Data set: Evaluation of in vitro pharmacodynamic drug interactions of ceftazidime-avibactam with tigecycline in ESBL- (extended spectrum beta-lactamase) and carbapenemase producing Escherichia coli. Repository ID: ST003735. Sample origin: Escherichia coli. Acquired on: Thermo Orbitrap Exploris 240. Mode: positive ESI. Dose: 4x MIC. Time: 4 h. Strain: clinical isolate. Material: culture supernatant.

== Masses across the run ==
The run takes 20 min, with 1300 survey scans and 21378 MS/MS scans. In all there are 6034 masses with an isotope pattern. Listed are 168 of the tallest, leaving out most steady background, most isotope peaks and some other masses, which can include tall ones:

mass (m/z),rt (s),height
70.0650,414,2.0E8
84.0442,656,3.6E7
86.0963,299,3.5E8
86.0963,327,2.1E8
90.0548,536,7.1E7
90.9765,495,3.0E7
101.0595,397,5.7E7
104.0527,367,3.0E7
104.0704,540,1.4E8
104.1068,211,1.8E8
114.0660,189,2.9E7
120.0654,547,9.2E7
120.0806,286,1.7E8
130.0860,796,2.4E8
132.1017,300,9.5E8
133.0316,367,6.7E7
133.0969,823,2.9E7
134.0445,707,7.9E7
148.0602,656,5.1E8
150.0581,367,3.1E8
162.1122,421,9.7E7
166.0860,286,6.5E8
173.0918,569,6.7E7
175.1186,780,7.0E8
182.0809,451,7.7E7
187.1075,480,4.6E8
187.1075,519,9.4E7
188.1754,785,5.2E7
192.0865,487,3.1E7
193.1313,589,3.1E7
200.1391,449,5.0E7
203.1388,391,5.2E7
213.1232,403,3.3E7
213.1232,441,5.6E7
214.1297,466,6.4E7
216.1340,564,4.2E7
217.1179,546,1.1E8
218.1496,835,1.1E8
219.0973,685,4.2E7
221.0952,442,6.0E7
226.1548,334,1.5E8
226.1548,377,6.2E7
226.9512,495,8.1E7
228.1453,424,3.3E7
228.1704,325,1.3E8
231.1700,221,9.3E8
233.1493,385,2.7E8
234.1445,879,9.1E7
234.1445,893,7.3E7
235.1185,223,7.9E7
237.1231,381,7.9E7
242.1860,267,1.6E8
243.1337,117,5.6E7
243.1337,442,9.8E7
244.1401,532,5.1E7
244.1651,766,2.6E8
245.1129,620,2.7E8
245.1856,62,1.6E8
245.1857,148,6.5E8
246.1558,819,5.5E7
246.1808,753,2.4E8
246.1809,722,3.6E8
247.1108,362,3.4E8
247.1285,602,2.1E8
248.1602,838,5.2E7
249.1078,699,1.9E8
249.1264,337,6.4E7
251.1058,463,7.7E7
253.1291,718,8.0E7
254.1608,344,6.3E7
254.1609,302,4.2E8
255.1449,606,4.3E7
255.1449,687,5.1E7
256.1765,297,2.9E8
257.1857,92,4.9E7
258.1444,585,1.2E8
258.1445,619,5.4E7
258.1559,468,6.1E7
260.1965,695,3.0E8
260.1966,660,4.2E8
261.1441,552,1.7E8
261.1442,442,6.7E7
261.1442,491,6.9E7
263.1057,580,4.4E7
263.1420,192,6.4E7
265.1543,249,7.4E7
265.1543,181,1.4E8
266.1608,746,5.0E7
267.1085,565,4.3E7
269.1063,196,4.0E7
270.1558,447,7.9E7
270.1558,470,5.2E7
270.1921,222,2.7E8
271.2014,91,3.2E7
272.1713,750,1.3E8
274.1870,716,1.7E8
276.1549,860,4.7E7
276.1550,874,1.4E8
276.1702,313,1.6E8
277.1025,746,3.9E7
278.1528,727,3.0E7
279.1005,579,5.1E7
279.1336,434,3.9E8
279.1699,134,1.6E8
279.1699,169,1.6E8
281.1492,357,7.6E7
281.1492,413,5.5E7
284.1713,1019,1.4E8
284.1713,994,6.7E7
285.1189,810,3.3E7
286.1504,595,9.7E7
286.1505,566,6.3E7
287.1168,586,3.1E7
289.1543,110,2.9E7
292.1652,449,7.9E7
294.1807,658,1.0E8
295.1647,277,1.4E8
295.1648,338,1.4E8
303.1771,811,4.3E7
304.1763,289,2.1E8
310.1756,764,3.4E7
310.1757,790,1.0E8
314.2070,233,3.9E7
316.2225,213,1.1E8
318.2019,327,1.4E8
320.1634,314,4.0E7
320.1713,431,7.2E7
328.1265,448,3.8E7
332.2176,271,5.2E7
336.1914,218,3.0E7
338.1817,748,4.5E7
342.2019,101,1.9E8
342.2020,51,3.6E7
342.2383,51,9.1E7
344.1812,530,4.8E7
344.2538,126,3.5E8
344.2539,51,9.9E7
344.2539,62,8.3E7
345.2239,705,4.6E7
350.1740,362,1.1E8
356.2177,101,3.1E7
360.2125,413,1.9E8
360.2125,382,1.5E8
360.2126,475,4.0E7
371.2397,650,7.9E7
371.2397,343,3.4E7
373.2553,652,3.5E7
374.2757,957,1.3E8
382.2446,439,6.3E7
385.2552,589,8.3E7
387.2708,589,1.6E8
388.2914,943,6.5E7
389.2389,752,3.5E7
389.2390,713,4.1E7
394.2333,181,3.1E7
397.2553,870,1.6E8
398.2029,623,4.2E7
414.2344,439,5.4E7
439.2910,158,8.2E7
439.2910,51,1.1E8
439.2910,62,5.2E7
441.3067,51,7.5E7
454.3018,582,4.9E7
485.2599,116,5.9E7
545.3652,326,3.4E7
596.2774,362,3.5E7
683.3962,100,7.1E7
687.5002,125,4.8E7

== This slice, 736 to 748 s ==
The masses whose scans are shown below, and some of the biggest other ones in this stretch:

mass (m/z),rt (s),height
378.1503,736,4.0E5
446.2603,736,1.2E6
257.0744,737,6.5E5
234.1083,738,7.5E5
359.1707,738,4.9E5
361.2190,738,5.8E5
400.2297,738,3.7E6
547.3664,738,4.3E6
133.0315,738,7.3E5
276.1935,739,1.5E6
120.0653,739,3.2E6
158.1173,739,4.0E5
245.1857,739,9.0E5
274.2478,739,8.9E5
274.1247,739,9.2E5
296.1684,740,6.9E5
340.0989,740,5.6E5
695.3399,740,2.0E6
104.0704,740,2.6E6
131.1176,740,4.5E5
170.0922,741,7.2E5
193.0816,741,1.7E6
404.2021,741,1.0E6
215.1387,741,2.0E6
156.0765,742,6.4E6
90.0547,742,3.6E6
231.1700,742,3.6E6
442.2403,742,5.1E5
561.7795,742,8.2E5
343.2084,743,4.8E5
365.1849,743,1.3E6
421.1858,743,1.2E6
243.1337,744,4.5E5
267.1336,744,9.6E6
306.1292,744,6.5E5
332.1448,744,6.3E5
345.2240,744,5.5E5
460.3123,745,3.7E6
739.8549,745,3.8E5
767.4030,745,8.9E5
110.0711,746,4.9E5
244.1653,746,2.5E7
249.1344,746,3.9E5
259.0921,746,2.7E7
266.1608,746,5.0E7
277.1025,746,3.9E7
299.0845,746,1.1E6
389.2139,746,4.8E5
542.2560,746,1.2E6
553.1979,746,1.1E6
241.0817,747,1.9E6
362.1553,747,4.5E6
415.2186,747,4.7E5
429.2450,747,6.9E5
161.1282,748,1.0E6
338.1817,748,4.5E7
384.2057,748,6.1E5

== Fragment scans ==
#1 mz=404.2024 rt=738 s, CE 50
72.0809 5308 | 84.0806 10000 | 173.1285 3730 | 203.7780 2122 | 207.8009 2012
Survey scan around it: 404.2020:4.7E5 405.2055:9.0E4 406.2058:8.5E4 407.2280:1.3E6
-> Formula candidates: C17H30N3O8+ 0.77. If right, neutral C17H29N3O8, [M+H]+. Assuming C17H30N3O8+: fragment formulas: 173.1285 C8H17N2O2+, 84.0806 C5H10N+, 72.0809 C4H10N+. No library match.

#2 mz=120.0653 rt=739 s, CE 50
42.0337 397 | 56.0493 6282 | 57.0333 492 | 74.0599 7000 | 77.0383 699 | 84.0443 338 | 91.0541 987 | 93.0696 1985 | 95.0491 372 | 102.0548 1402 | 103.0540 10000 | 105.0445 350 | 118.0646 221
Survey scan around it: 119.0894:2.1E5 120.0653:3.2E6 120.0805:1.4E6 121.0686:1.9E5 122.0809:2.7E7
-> The ion is C4H10NO3+. Class: Carboxylic acids and derivatives.
Annotated peaks: 56.0493 C3H6N+ (loss of CH2O2 + H2O); 57.0333 C3H5O+ (loss of CH5NO2); 74.0599 C3H8NO+ (loss of CH2O2); 102.0548 C4H8NO2+ (loss of H2O)

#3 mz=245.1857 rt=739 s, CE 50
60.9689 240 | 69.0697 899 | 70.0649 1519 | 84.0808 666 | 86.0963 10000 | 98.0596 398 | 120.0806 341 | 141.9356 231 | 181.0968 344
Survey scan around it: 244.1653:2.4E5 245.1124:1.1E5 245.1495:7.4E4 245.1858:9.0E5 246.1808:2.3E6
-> [M+H]+ of C12H24N2O3; a weak lead is H-Leu-Ile-OH, CCC(C)C(NC(=O)C(N)CC(C)C)C(=O)O or something close to it. Class: Carboxylic acids and derivatives.
Annotated peaks: 69.0697 C5H9+ (loss of C7H16N2O3); 70.0649 C4H8N+ (loss of C8H17NO3); 84.0808 C5H10N+ (loss of C7H15NO3); 86.0963 C5H12N+ (loss of C7H13NO3)

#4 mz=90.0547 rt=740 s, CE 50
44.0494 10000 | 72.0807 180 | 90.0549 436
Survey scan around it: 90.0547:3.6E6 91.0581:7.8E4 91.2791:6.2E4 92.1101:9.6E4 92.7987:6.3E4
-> Tentatively Alanine, CC(N)C(=O)O (C3H7NO2, [M+H]+). Class: Carboxylic acids and derivatives.
Candidates for C3H7NO2 [M+H]+, with the chance of each: Alanine, CC(N)C(=O)O (0.51); Sarcosine, CNCC(=O)O (0.13); something else (0.36)
Annotated peaks: 44.0494 C2H6N+ (loss of CH2O2); 90.0549 C3H8NO2+ precursor

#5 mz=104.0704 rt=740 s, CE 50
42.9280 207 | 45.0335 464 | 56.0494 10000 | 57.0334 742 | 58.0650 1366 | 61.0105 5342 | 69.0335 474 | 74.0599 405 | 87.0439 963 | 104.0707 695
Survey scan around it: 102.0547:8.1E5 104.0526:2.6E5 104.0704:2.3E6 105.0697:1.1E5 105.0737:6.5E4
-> Likely formula C4H9NO2 ([M+H]+, ion C4H10NO2+).
Candidates for C4H9NO2 [M+H]+, with the chance of each: (3-aminooxetan-3-yl)methanol, NC1(CO)COC1 (0.11); something else (0.89)
Annotated peaks: 45.0335 C2H5O+ (loss of C2H5NO); 56.0494 C3H6N+ (loss of CH4O2); 57.0334 C3H5O+ (loss of CH5NO); 58.0650 C3H8N+ (loss of CH2O2); 69.0335 C4H5O+ (loss of H2O + NH3); 74.0599 C3H8NO+ (loss of CH2O); 87.0439 C4H7O2+ (loss of NH3); 104.0707 C4H10NO2+ precursor

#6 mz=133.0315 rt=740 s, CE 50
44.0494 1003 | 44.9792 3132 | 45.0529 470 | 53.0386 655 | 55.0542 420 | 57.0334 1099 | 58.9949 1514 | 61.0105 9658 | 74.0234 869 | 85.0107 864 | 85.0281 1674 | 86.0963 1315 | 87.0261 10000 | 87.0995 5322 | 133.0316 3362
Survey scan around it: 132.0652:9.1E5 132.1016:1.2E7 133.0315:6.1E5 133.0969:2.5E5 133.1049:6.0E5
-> Losses from the precursor: CH2O2 to 87.0261. Small ions: 85.0281 C4H5O2+, 57.0334 C3H5O+, 53.0386 C4H5+. No formula scored well. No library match. The spectrum may be mixed.

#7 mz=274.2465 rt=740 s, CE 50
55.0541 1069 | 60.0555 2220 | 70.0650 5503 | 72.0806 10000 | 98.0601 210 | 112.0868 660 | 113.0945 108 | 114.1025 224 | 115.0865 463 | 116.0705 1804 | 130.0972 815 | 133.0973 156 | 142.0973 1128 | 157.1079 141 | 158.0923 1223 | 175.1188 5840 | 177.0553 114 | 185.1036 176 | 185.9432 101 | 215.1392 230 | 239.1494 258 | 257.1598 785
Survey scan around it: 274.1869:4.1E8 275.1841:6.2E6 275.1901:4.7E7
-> Small ions: 72.0806 C4H10N+, 70.0650 C4H8N+, 55.0541 C4H7+. Possible markers: 70.0650 (proline immonium). No formula scored well. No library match. The spectrum may be mixed.

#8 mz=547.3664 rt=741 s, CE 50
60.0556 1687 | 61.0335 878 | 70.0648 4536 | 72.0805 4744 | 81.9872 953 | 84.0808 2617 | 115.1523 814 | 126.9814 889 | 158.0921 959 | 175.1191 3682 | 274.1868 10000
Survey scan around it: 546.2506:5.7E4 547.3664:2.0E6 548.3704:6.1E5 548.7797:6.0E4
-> Ion formula probably C22H47N10O6+. Class: Carboxylic acids and derivatives.
Annotated peaks: 70.0648 C4H8N+; 72.0805 C4H10N+; 84.0808 C5H10N+; 158.0921 C6H12N3O2+; 175.1191 C6H15N4O2+; 274.1868 C11H24N5O3+

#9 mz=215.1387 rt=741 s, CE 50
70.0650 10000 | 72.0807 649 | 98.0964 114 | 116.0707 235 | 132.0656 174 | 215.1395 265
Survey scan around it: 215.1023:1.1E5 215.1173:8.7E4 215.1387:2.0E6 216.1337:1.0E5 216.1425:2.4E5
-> [M+H]+ of C10H18N2O3; probably H-Pro-Val-OH, CC(C)C(NC(=O)C1CCCN1)C(=O)O or a near isomer. Class: Carboxylic acids and derivatives.
Annotated peaks: 70.0650 C4H8N+ (loss of C6H11NO3); 72.0807 C4H10N+ (loss of C6H9NO3); 215.1395 C10H19N2O3+ precursor

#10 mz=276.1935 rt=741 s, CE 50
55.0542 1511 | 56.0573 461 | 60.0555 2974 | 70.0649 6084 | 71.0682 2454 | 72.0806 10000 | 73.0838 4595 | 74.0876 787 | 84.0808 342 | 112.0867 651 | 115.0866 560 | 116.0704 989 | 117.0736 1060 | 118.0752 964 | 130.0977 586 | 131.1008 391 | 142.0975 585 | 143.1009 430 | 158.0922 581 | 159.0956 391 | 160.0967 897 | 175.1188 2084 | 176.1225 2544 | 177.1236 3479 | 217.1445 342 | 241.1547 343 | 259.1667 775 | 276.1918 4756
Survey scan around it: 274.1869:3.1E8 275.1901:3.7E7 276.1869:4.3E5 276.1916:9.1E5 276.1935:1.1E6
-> Small ions: 160.0967 C7H14NO3+, 158.0922 C6H12N3O2+, 142.0975 C6H12N3O+, 130.0977 C5H12N3O+, 116.0704 C5H10NO2+, 115.0866 C5H11N2O+, 112.0867 C5H10N3+, 72.0806 C4H10N+, 70.0649 C4H8N+, 55.0542 C4H7+. Possible markers: 70.0649 (proline immonium). No formula scored well. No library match. The spectrum may be mixed.

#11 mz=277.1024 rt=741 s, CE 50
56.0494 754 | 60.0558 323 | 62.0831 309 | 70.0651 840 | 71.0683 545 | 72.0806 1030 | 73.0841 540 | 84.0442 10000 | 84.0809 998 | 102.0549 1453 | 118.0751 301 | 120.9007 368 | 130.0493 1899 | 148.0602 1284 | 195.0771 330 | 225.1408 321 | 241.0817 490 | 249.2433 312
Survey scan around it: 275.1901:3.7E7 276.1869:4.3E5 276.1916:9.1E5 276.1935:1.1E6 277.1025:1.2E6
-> [M+H]+ of C10H16N2O7; a weak lead is Glu-glu, NC(CCC(=O)O)C(=O)NC(CCC(=O)O)C(=O)O or something close to it. Class: Carboxylic acids and derivatives.
Annotated peaks: 56.0494 C3H6N+; 70.0651 C4H8N+; 72.0806 C4H10N+; 84.0442 C4H6NO+ (loss of C6H11NO6); 84.0809 C5H10N+ (loss of C5H7NO7); 102.0549 C4H8NO2+ (loss of C6H9NO5); 130.0493 C5H8NO3+ (loss of C5H9NO4); 148.0602 C5H10NO4+ (loss of C5H7NO3); 241.0817 C10H13N2O5+ (loss of 2 H2O)

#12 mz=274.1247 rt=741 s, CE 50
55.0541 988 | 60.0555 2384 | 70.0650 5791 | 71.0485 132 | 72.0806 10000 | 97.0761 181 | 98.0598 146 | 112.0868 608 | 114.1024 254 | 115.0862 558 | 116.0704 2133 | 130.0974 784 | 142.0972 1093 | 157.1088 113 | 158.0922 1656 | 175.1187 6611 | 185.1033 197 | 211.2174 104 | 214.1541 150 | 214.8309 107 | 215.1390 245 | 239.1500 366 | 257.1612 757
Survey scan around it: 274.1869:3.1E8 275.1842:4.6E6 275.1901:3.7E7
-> Small ions: 116.0704 C5H10NO2+, 72.0806 C4H10N+, 70.0650 C4H8N+, 55.0541 C4H7+. Possible markers: 70.0650 (proline immonium). No formula scored well. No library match. The spectrum may be mixed.

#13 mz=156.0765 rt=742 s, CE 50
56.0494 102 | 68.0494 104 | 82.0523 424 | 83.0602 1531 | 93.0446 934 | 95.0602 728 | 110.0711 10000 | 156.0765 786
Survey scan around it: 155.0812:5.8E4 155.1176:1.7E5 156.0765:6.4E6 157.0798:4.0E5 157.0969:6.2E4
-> C6H9N3O2, seen as [M+H]+. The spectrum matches histidine, NC(Cc1cnc[nH]1)C(=O)O (MSI level 2). Class: Carboxylic acids and derivatives.
Annotated peaks: 56.0494 C3H6N+ (loss of C3H4N2O2); 68.0494 C4H6N+ (loss of C2H4N2O2); 83.0602 C4H7N2+ (*Cc1cnc[nH]1); 93.0446 C5H5N2+ (loss of CH5NO2); 95.0602 C5H7N2+ (loss of CH3NO2); 110.0711 C5H8N3+ histidine immonium; 156.0765 C6H10N3O2+ precursor

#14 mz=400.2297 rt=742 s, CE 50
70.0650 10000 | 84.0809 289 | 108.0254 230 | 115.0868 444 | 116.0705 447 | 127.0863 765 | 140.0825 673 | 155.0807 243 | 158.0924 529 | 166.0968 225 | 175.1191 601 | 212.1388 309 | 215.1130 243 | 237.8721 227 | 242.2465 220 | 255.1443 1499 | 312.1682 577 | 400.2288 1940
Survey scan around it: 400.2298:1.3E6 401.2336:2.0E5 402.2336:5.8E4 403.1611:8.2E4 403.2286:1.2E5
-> Likely formula C16H29N7O5 ([M+H]+, ion C16H30N7O5+). Class: Polypeptides.
Annotated peaks: 70.0650 C4H8N+; 115.0868 C5H11N2O+; 116.0705 C5H10NO2+; 127.0863 C6H11N2O+; 140.0825 C6H10N3O+; 158.0924 C6H12N3O2+; 175.1191 C6H15N4O2+; 255.1443 C11H19N4O3+ (loss of C5H11N3O2); 400.2288 C16H30N7O5+ precursor

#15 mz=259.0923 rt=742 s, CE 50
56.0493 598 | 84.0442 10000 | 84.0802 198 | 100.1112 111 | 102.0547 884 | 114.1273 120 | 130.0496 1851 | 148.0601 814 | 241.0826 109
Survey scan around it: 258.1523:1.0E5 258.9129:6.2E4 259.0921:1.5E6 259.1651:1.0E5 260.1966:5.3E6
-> The ion is C10H15N2O6+. Class: Carboxylic acids and derivatives.
Annotated peaks: 56.0493 C3H6N+; 84.0442 C4H6NO+ (loss of C6H9NO5); 102.0547 C4H8NO2+ (loss of C6H7NO4); 130.0496 C5H8NO3+ (loss of C5H7NO3); 148.0601 C5H10NO4+ (loss of C5H5NO2)

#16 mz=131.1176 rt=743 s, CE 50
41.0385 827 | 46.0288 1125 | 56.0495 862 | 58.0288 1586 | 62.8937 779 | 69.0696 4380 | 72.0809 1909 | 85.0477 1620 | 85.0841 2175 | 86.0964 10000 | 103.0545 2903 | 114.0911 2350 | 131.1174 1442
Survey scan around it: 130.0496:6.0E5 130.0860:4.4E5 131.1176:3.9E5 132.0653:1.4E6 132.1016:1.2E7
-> Likely formula C6H14N2O ([M+H]+, ion C6H15N2O+). Class: Carboxylic acids and derivatives.
Candidates for C6H14N2O [M+H]+, with the chance of each: N-(5-aminopentyl)formamide, NCCCCCNC=O (0.45); something else (0.55)
Annotated peaks: 41.0385 C3H5+ (loss of C3H10N2O); 46.0288 CH4NO+ (loss of C5H11N); 56.0495 C3H6N+ (loss of C3H9NO); 58.0288 C2H4NO+ (loss of C4H11N); 69.0696 C5H9+ (loss of CH6N2O); 72.0809 C4H10N+ (loss of C2H5NO); 86.0964 C5H12N+ (loss of CH3NO); 114.0911 C6H12NO+ (loss of NH3); 131.1174 C6H15N2O+ precursor

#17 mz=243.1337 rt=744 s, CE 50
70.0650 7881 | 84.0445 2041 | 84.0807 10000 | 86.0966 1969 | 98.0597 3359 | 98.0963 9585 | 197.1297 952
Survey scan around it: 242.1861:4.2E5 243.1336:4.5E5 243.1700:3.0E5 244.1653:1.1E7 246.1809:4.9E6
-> The ion is C11H19N2O4+.
Annotated peaks: 70.0650 C4H8N+ (loss of C7H11NO4); 84.0445 C4H6NO+ (loss of C7H13NO3); 84.0807 C5H10N+ (loss of C6H9NO4); 86.0966 C5H12N+ (loss of C6H7NO4); 98.0597 C5H8NO+ (loss of C6H11NO3); 98.0963 C6H12N+ (loss of C5H7NO4)

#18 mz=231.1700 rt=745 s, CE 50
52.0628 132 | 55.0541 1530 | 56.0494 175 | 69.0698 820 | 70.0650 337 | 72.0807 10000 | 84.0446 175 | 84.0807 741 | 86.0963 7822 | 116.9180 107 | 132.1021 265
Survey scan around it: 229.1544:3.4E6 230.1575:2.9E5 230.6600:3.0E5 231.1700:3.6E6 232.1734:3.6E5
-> Likely formula C11H22N2O3 ([M+H]+, ion C11H23N2O3+). Class: Carboxylic acids and derivatives.
Annotated peaks: 55.0541 C4H7+ (loss of C7H16N2O3); 69.0698 C5H9+ (loss of C6H14N2O3); 72.0807 C4H10N+ (loss of C7H13NO3); 84.0807 C5H10N+ (loss of C6H13NO3); 86.0963 C5H12N+ (loss of C6H11NO3)

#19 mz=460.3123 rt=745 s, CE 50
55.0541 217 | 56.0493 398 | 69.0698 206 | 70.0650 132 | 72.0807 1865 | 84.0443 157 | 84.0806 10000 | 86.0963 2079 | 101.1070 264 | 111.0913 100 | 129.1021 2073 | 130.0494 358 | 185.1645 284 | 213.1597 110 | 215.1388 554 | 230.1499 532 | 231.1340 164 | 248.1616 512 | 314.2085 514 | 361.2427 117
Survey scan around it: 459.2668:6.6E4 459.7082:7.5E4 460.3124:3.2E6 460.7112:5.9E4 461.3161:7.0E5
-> Likely formula C21H41N5O6 ([M+H]+, ion C21H42N5O6+). Class: Polypeptides.
Annotated peaks: 72.0807 C4H10N+; 84.0806 C5H10N+; 86.0963 C5H12N+; 129.1021 C6H13N2O+; 215.1388 C10H19N2O3+; 230.1499 C10H20N3O3+

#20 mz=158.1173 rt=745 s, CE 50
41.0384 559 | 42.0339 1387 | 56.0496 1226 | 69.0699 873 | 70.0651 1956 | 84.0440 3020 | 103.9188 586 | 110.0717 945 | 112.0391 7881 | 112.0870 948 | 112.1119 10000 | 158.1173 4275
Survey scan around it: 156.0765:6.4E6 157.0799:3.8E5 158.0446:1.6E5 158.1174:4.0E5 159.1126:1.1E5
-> Likely formula C8H15NO2 ([M+H]+, ion C8H16NO2+). Class: Carboxylic acids and derivatives.
Candidates for C8H15NO2 [M+H]+, with the chance of each: 2-(4-methylpiperidin-1-yl)acetic acid, CC1CCN(CC(=O)O)CC1 (0.22); 4-ethylpiperidine-2-carboxylic acid, CCC1CCNC(C(=O)O)C1 (0.05); 4,4-dimethylpiperidine-2-carboxylic acid, CC1(C)CCNC(C(=O)O)C1 (0.05); 1-propylpyrrolidine-2-carboxylic acid, CCCN1CCCC1C(=O)O (0.04); 5,5-dimethylpiperidinium-2-carboxylate, CC1(C)CCC(C(=O)O)NC1 (0.04); something else (0.60)
Annotated peaks: 41.0384 C3H5+ (loss of C5H11NO2); 42.0339 C2H4N+ (loss of C6H12O2); 56.0496 C3H6N+ (loss of C5H10O2); 69.0699 C5H9+ (loss of C3H7NO2); 70.0651 C4H8N+ (loss of C4H8O2); 84.0440 C4H6NO+ (loss of C4H10O); 112.1119 C7H14N+ (loss of CH2O2); 158.1173 C8H16NO2+ precursor

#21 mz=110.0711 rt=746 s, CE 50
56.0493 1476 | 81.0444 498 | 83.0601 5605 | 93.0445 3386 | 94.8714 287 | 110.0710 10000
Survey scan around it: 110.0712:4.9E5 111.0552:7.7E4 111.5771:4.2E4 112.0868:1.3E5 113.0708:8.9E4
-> The ion is C5H8N3+. Possibly formed in the source.
Annotated peaks: 56.0493 C3H6N+ (loss of C2H2N2); 81.0444 C4H5N2+ (loss of CH3N); 83.0601 C4H7N2+ (loss of HCN); 93.0445 C5H5N2+ (loss of NH3); 110.0710 C5H8N3+ precursor

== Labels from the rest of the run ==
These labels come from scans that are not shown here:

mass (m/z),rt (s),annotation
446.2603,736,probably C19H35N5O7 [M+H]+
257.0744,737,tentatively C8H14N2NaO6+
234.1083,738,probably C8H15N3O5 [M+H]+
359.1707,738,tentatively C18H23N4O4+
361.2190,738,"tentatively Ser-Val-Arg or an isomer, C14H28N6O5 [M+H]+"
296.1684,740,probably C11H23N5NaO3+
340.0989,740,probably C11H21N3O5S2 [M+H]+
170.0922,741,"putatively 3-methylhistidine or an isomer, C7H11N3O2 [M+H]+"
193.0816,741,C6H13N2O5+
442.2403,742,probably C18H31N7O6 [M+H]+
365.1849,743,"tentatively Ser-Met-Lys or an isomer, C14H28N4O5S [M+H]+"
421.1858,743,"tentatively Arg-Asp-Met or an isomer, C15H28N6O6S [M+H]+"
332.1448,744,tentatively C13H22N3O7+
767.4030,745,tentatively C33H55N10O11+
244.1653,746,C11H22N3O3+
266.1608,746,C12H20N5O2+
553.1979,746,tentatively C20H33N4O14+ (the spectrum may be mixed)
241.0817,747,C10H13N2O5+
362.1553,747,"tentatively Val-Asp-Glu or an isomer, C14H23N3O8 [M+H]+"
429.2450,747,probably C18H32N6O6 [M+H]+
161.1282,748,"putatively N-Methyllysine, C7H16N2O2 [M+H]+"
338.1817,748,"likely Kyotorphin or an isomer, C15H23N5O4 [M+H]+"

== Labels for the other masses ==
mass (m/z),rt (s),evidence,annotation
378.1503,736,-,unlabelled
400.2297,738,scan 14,probably C16H29N7O5 [M+H]+
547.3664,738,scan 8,tentatively C22H47N10O6+
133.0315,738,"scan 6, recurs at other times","unlabelled (perhaps background, or a peak's tail)"
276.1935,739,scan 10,unlabelled
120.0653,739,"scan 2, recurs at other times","C4H10NO3+ (perhaps background, or a peak's tail)"
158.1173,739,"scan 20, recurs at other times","probably C8H15NO2 [M+H]+ (perhaps background, or a peak's tail)"
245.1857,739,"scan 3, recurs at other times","tentatively H-Leu-Ile-OH or an isomer, C12H24N2O3 [M+H]+ (perhaps background, or a peak's tail)"
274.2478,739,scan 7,unlabelled
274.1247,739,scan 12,unlabelled
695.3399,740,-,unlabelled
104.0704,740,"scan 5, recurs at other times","probably C4H9NO2 [M+H]+ (perhaps background, or a peak's tail)"
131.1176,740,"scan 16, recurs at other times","probably C6H14N2O [M+H]+ (perhaps background, or a peak's tail)"
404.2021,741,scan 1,unlabelled
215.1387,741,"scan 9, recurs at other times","likely H-Pro-Val-OH or an isomer, C10H18N2O3 [M+H]+ (perhaps background, or a peak's tail)"
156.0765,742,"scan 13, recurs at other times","putatively histidine, C6H9N3O2 [M+H]+ (perhaps background, or a peak's tail)"
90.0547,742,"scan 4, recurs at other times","tentatively Alanine, C3H7NO2 [M+H]+ (perhaps background, or a peak's tail)"
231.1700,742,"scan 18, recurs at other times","probably C11H22N2O3 [M+H]+ (perhaps background, or a peak's tail)"
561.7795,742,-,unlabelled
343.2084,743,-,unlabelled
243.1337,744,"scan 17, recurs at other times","C11H19N2O4+ (perhaps background, or a peak's tail)"
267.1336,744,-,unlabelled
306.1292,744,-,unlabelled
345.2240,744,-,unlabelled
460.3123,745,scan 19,probably C21H41N5O6 [M+H]+
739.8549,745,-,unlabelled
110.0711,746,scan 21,C5H8N3+
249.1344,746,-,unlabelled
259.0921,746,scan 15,C10H15N2O6+
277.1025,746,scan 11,"tentatively Glu-glu or an isomer, C10H16N2O7 [M+H]+"
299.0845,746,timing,probably [M+Na]+ of the molecule that gives 277.1025 (tentatively Glu-glu or an isomer)
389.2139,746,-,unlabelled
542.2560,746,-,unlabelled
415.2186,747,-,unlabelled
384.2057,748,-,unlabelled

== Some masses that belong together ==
- At 746 s, 2 masses probably come from one molecule, tentatively Glu-glu or an isomer (C10H16N2O7): 277.1025 [M+H]+ and 299.0845 [M+Na]+.